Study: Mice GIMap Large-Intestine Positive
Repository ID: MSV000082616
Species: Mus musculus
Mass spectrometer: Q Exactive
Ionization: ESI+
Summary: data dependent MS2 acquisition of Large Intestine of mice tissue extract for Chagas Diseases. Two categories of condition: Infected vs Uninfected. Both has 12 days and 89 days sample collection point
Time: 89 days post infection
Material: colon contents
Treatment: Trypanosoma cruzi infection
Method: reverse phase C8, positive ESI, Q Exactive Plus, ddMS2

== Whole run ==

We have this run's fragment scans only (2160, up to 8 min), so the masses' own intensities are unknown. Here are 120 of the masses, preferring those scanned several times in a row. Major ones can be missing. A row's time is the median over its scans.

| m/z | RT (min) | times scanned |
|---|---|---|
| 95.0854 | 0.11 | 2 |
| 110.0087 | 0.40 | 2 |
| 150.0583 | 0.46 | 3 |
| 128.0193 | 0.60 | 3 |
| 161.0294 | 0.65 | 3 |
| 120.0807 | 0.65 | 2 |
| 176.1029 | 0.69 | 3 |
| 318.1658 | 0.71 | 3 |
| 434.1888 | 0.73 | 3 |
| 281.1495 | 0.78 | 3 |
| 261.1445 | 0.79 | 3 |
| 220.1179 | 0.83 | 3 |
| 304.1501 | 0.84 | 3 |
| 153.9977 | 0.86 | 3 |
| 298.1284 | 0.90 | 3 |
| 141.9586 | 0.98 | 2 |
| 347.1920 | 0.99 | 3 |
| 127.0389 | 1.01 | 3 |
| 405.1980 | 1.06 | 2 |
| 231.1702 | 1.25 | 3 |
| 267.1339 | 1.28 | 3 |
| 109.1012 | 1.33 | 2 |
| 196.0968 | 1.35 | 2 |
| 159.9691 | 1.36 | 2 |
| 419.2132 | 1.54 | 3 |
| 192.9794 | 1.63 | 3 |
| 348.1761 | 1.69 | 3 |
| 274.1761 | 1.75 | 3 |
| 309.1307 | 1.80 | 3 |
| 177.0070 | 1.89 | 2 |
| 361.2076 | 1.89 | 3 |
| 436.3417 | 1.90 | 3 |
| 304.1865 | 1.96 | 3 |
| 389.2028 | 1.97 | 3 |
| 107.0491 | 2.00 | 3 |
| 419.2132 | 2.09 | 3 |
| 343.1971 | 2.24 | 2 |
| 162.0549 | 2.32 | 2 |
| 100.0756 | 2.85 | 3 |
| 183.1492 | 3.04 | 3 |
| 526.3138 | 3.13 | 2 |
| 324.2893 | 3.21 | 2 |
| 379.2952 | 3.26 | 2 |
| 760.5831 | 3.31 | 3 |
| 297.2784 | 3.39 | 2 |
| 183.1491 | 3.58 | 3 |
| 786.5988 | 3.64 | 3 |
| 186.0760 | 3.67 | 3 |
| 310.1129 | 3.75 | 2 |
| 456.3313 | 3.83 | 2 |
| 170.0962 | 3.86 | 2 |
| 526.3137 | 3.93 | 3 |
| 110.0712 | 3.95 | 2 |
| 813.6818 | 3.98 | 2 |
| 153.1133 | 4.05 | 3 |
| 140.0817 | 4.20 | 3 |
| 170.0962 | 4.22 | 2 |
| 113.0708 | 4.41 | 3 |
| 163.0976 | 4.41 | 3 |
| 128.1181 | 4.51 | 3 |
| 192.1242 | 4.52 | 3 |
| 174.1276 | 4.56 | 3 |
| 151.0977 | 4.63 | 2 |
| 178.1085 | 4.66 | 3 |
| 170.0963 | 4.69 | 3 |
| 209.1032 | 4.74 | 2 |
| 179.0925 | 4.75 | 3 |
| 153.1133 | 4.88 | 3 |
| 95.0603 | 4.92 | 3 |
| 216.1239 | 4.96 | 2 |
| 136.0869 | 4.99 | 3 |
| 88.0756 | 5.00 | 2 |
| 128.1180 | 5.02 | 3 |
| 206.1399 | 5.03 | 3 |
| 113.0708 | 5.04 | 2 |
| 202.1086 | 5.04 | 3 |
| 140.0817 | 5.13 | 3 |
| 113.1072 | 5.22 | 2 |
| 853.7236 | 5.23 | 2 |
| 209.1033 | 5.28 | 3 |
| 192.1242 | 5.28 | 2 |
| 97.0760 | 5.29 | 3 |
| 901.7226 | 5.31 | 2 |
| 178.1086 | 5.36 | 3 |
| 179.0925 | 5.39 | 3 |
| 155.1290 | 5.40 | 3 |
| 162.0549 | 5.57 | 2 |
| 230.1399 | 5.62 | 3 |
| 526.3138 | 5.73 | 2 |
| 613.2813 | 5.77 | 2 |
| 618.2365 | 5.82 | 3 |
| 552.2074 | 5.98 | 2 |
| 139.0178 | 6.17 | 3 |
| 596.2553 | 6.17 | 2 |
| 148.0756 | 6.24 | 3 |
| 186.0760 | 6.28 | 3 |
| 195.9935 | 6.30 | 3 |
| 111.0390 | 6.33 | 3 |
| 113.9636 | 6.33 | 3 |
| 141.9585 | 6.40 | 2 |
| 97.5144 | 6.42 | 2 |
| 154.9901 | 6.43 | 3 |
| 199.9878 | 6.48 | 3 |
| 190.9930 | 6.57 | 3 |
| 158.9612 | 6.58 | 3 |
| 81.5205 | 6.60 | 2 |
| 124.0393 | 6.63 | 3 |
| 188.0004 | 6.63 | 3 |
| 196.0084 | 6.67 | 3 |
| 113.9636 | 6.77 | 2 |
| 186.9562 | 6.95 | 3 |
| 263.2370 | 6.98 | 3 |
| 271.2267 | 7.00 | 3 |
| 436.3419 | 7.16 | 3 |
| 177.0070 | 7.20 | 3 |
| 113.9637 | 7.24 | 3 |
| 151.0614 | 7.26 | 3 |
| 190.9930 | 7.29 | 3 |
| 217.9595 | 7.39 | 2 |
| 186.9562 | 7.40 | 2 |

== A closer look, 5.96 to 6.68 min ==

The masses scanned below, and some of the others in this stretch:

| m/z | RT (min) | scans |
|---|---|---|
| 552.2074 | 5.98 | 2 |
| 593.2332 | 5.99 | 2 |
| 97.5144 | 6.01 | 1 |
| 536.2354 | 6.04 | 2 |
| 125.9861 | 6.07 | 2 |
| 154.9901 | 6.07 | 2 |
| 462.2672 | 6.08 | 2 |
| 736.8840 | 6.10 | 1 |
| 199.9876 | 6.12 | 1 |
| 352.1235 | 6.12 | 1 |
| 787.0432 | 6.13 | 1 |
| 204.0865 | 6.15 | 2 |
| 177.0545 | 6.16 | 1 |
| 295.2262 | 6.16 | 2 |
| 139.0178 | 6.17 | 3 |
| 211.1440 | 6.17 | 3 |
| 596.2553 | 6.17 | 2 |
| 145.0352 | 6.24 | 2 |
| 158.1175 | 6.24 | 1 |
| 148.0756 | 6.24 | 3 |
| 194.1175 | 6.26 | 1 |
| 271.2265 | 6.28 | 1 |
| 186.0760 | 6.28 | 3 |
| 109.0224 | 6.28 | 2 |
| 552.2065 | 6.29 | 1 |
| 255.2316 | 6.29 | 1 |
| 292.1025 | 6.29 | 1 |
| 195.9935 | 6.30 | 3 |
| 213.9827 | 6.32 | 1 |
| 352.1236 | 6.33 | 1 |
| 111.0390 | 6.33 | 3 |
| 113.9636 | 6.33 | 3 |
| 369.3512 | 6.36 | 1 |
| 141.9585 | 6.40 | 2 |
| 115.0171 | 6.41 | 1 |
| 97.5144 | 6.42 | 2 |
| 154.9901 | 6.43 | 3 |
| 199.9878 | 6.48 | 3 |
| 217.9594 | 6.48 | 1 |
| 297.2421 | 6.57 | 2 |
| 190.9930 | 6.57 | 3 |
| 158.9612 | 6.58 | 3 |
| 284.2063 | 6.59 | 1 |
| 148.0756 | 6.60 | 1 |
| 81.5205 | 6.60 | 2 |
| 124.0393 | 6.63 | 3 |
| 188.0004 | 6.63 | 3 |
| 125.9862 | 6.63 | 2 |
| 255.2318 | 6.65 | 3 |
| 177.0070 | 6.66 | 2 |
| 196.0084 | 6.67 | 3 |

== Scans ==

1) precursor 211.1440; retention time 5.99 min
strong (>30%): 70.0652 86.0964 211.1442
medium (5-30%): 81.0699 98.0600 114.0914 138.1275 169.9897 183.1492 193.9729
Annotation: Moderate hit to Cyclo(proline-leucine), CC(C)CC1NC(=O)C2CCCN2C1=O; C11H18N2O2 as [M+H]+. The formula is firmer than the structure. Belongs to Organic acids and derivatives > Carboxylic acids and derivatives.
Peak assignments:
  70.0652 C4H8N+
  86.0964 C5H12N+
  98.0600 C5H8NO+
  114.0914 C6H12NO+
  138.1275 C9H16N+
  183.1492 C10H19N2O+
  211.1442 precursor

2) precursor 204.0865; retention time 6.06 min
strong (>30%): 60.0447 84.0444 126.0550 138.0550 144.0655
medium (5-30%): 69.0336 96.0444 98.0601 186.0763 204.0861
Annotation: N-acetylglucosamine, C8H15NO6, [M+H-H2O]+, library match (level 2). SMILES CC(=O)NC1C(O)OC(CO)C(O)C1O Ambiguous: N-Acetyl-D-Mannosamine (CC(=O)NC(C=O)C(O)C(O)C(O)CO) fits too.
Peak assignments:
  60.0447 C2H6NO+
  69.0336 C4H5O+
  84.0444 C4H6NO+
  96.0444 C5H6NO+
  98.0601 C5H8NO+
  126.0550 C6H8NO2+
  138.0550 C7H8NO2+
  144.0655 C6H10NO3+
  186.0763 C8H12NO4+
  204.0861 precursor

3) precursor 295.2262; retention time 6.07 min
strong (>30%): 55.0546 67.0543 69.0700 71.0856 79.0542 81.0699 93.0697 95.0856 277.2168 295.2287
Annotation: Composition C18H31O3+; not identified further.
Peak assignments:
  55.0546 C4H7+
  67.0543 C5H7+
  69.0700 C5H9+
  71.0856 C5H11+
  79.0542 C6H7+
  81.0699 C6H9+
  93.0697 C7H9+
  95.0856 C7H11+
  277.2168 C18H29O2+
  295.2287 precursor

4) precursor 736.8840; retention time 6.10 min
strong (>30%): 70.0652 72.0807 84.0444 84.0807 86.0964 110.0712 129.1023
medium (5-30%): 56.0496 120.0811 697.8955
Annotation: Fragments with one fitting formula: 129.1023 C6H13N2O+, 120.0811 C8H10N+, 110.0712 C5H8N3+, 86.0964 C5H12N+, 84.0807 C5H10N+, 84.0444 C4H6NO+, 72.0807 C4H10N+, 70.0652 C4H8N+, 56.0496 C3H6N+.

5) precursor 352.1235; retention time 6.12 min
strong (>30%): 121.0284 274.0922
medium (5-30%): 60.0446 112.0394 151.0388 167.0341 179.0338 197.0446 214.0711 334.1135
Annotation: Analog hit: Aceneuramic acid | CC(=O)NC(C(O)CC(=O)C(=O)O)C(O)C(O)C(O)CO | [M+H]+ | delta +42.0106 | +C2H2O. 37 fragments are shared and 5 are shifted. Likely C13H21NO10, observed as [M+H]+.
Peak assignments:
  60.0446 C2H6NO+
  112.0394 C5H6NO2+
  121.0284 C7H5O2+
  151.0388 C8H7O3+
  167.0341 C8H7O4+
  179.0338 C9H7O4+
  214.0711 C9H12NO5+
  274.0922 C11H16NO7+
  334.1135 C13H20NO9+

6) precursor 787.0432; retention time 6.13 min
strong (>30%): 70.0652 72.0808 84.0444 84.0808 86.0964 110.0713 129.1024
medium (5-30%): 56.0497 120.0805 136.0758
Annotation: Fragments with one fitting formula: 136.0758 C8H10NO+, 129.1024 C6H13N2O+, 120.0805 C8H10N+, 110.0713 C5H8N3+, 86.0964 C5H12N+, 84.0808 C5H10N+, 84.0444 C4H6NO+, 72.0808 C4H10N+, 70.0652 C4H8N+, 56.0497 C3H6N+.

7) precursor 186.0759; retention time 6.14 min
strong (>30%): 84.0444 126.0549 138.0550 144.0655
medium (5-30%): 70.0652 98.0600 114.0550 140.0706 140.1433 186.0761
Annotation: Composition C8H12NO4+; not identified further.
Peak assignments:
  70.0652 C4H8N+
  84.0444 C4H6NO+
  98.0600 C5H8NO+
  114.0550 C5H8NO2+
  126.0549 C6H8NO2+
  138.0550 C7H8NO2+
  140.0706 C7H10NO2+
  144.0655 C6H10NO3+
  186.0761 precursor
Ranked candidates:
  CC(=O)NC1C2OCC(O2)C(O)C1O as [M+H-H2O]+, p=0.08
  N-Acetyl-D-Mannosamine, CC(=O)NC(C=O)C(O)C(O)C(O)CO as [M+H-2H2O]+, p=0.03
  not listed, p=0.89

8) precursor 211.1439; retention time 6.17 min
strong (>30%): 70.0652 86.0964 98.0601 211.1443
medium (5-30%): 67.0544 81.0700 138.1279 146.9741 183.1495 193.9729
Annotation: Formula C11H18N2O2, ion [M+H]+. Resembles Cyclo(proline-leucine) (CC(C)CC1NC(=O)C2CCCN2C1=O) but not peak for peak; possibly an isomer. Class: Organic acids and derivatives > Carboxylic acids and derivatives.
Peak assignments:
  70.0652 C4H8N+
  86.0964 C5H12N+
  98.0601 C5H8NO+
  138.1279 C9H16N+
  183.1495 C10H19N2O+
  211.1443 precursor

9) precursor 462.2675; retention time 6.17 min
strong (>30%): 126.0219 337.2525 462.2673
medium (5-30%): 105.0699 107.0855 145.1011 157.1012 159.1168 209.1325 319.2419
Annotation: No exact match. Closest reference: Taurocholic acid, CC(CCC(=O)NCCS(=O)(=O)O)C1CCC2C3C(O)CC4CC(O)CCC4(C)C3CC(O)C12C ([M+H-2H2O]+ 480.2778), shifted by -18.0106 (-H2O). (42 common, 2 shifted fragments) That gives C26H40NO4S+. The scaffold is a hypothesis.
Peak assignments:
  105.0699 C8H9+
  107.0855 C8H11+
  126.0219 C2H8NO3S+
  145.1011 C11H13+
  157.1012 C12H13+
  159.1168 C12H15+
  209.1325 C16H17+
  319.2419 C24H31+
  337.2525 C24H33O+
  462.2673 precursor

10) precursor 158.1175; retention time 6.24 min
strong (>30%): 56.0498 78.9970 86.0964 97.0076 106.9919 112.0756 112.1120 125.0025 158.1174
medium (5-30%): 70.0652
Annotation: Composition C8H16NO2+; not identified further.
Peak assignments:
  56.0498 C3H6N+
  70.0652 C4H8N+
  86.0964 C5H12N+
  112.0756 C6H10NO+
  112.1120 C7H14N+
  158.1174 precursor

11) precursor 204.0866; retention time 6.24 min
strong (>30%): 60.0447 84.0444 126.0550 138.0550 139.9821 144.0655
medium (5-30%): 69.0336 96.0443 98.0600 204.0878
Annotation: Composition C8H14NO5+; not identified further.
Peak assignments:
  60.0447 C2H6NO+
  69.0336 C4H5O+
  84.0444 C4H6NO+
  96.0443 C5H6NO+
  98.0600 C5H8NO+
  126.0550 C6H8NO2+
  138.0550 C7H8NO2+
  144.0655 C6H10NO3+
  204.0878 precursor

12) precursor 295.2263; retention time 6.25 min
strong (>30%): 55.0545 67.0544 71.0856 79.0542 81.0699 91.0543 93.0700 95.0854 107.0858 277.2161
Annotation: Composition C18H31O3+; not identified further.
Peak assignments:
  55.0545 C4H7+
  67.0544 C5H7+
  71.0856 C5H11+
  79.0542 C6H7+
  81.0699 C6H9+
  91.0543 C7H7+
  93.0700 C7H9+
  95.0854 C7H11+
  107.0858 C8H11+
  277.2161 C18H29O2+

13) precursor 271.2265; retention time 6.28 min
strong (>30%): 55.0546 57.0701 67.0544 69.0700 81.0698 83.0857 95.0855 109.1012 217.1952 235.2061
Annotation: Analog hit: 8-hydroxy-8-(3-octyloxiran-2-yl)octanoic acid | CCCCCCCCC1OC1C(O)CCCCCCC(=O)O | [M+H]+ | delta -44.0262 | -C2H4O. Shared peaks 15, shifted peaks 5. So [M+H]+ of C16H30O3. The formula is firmer than the structure.
Peak assignments:
  55.0546 C4H7+
  57.0701 C4H9+
  67.0544 C5H7+
  69.0700 C5H9+
  81.0698 C6H9+
  83.0857 C6H11+
  95.0855 C7H11+
  109.1012 C8H13+
  217.1952 C16H25+
  235.2061 C16H27O+

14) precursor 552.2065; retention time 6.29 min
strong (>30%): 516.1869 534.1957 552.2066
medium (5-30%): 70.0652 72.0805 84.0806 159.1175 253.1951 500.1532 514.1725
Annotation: Formula only (level 4): C26H24F3N9O2, [M+H]+.
Peak assignments:
  70.0652 C4H8N+
  72.0805 C4H10N+
  84.0806 C5H10N+
  516.1869 C26H21F3N9+
  534.1957 C26H23F3N9O+
  552.2066 precursor

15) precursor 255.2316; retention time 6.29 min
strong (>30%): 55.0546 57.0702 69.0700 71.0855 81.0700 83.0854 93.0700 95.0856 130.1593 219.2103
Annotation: Composition C16H31O2+; not identified further.
Peak assignments:
  55.0546 C4H7+
  57.0702 C4H9+
  69.0700 C5H9+
  71.0855 C5H11+
  81.0700 C6H9+
  83.0854 C6H11+
  93.0700 C7H9+
  95.0856 C7H11+
  219.2103 C16H27+

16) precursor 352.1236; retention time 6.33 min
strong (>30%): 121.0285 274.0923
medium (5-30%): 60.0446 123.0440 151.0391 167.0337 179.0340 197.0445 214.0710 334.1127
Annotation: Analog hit: Aceneuramic acid | CC(=O)NC(C(O)CC(=O)C(=O)O)C(O)C(O)C(O)CO | [M+H]+ | delta +42.0106 | +C2H2O. 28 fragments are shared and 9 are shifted. That gives C13H21NO10 ([M+H]+). The formula is firmer than the structure.
Peak assignments:
  60.0446 C2H6NO+
  121.0285 C7H5O2+
  123.0440 C7H7O2+
  151.0391 C8H7O3+
  167.0337 C8H7O4+
  179.0340 C9H7O4+
  214.0710 C9H12NO5+
  274.0923 C11H16NO7+
  334.1127 C13H20NO9+

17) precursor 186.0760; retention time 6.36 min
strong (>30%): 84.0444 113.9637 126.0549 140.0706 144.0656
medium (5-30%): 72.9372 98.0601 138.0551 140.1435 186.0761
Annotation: Composition C8H12NO4+; not identified further.
Peak assignments:
  84.0444 C4H6NO+
  98.0601 C5H8NO+
  126.0549 C6H8NO2+
  138.0551 C7H8NO2+
  140.0706 C7H10NO2+
  144.0656 C6H10NO3+
  186.0761 precursor
Ranked candidates:
  CC(=O)NC1C2OCC(O2)C(O)C1O as [M+H-H2O]+, p=0.08
  N-Acetyl-D-Mannosamine, CC(=O)NC(C=O)C(O)C(O)C(O)CO as [M+H-2H2O]+, p=0.03
  not listed, p=0.89

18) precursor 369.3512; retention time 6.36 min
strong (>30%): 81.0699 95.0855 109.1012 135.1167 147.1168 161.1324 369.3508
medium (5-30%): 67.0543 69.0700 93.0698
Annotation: Composition C27H45+; not identified further. Class: Steroids and steroid derivatives.
Peak assignments:
  67.0543 C5H7+
  69.0700 C5H9+
  81.0699 C6H9+
  93.0698 C7H9+
  95.0855 C7H11+
  109.1012 C8H13+
  135.1167 C10H15+
  147.1168 C11H15+
  161.1324 C12H17+
  369.3508 precursor

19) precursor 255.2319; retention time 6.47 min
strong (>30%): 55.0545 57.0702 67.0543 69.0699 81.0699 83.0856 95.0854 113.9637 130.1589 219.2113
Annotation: Composition C16H31O2+; not identified further. Class: Fatty Acyls.
Peak assignments:
  55.0545 C4H7+
  57.0702 C4H9+
  67.0543 C5H7+
  69.0699 C5H9+
  81.0699 C6H9+
  83.0856 C6H11+
  95.0854 C7H11+
  219.2113 C16H27+

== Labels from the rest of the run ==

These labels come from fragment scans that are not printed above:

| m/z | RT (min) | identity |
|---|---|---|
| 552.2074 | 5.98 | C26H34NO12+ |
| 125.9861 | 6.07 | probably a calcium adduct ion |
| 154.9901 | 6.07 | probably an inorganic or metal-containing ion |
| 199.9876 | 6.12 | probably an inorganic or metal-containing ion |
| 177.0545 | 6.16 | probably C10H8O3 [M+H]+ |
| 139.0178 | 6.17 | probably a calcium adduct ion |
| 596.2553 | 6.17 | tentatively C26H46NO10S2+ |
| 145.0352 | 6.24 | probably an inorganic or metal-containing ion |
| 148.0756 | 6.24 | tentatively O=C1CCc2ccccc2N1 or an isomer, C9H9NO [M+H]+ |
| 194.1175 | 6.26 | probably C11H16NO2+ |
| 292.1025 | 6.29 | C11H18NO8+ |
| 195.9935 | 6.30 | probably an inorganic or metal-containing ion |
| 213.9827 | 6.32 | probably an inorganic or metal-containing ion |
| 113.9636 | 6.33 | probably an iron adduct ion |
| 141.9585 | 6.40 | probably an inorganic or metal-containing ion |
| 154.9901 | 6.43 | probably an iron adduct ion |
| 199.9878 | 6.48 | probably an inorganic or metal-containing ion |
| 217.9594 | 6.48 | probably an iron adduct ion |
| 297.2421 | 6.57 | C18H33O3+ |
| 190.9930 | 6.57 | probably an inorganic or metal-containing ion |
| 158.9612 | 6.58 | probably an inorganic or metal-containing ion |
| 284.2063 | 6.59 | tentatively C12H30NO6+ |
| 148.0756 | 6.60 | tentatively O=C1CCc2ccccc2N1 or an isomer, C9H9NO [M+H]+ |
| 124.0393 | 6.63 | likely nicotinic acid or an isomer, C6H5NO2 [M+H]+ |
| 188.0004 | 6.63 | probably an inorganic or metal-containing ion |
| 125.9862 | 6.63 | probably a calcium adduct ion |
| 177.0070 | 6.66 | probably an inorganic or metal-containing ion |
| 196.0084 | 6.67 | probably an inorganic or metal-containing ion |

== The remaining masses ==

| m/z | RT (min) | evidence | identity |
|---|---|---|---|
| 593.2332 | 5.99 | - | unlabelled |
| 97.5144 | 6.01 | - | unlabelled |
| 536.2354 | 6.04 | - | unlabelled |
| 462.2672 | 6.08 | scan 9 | C26H40NO4S+ |
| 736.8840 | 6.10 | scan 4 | unlabelled |
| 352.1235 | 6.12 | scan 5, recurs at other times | probably C13H21NO10 [M+H]+ (perhaps background, or a peak's tail) |
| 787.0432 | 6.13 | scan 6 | unlabelled |
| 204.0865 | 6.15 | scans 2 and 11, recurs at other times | putatively N-acetylglucosamine or an isomer, C8H15NO6 [M+H-H2O]+ (perhaps background, or a peak's tail) |
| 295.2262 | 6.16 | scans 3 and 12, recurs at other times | C18H31O3+ (perhaps background, or a peak's tail) |
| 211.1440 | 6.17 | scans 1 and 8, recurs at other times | tentatively Cyclo(proline-leucine) or an isomer, C11H18N2O2 [M+H]+ (perhaps background, or a peak's tail) |
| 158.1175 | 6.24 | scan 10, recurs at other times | C8H16NO2+ (perhaps background, or a peak's tail) |
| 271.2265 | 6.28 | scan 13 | probably C16H30O3 [M+H]+ |
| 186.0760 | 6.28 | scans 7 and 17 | C8H12NO4+ |
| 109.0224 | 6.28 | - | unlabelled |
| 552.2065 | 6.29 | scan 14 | probably C26H24F3N9O2 [M+H]+ |
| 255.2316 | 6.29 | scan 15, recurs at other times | C16H31O2+ (perhaps background, or a peak's tail) |
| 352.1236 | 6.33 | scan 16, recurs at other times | probably C13H21NO10 [M+H]+ (perhaps background, or a peak's tail) |
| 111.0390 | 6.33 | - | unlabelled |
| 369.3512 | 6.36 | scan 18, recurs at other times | C27H45+ (perhaps background, or a peak's tail) |
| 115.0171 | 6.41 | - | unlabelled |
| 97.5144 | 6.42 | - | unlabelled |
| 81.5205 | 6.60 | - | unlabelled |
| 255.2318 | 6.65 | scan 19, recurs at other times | C16H31O2+ (perhaps background, or a peak's tail) |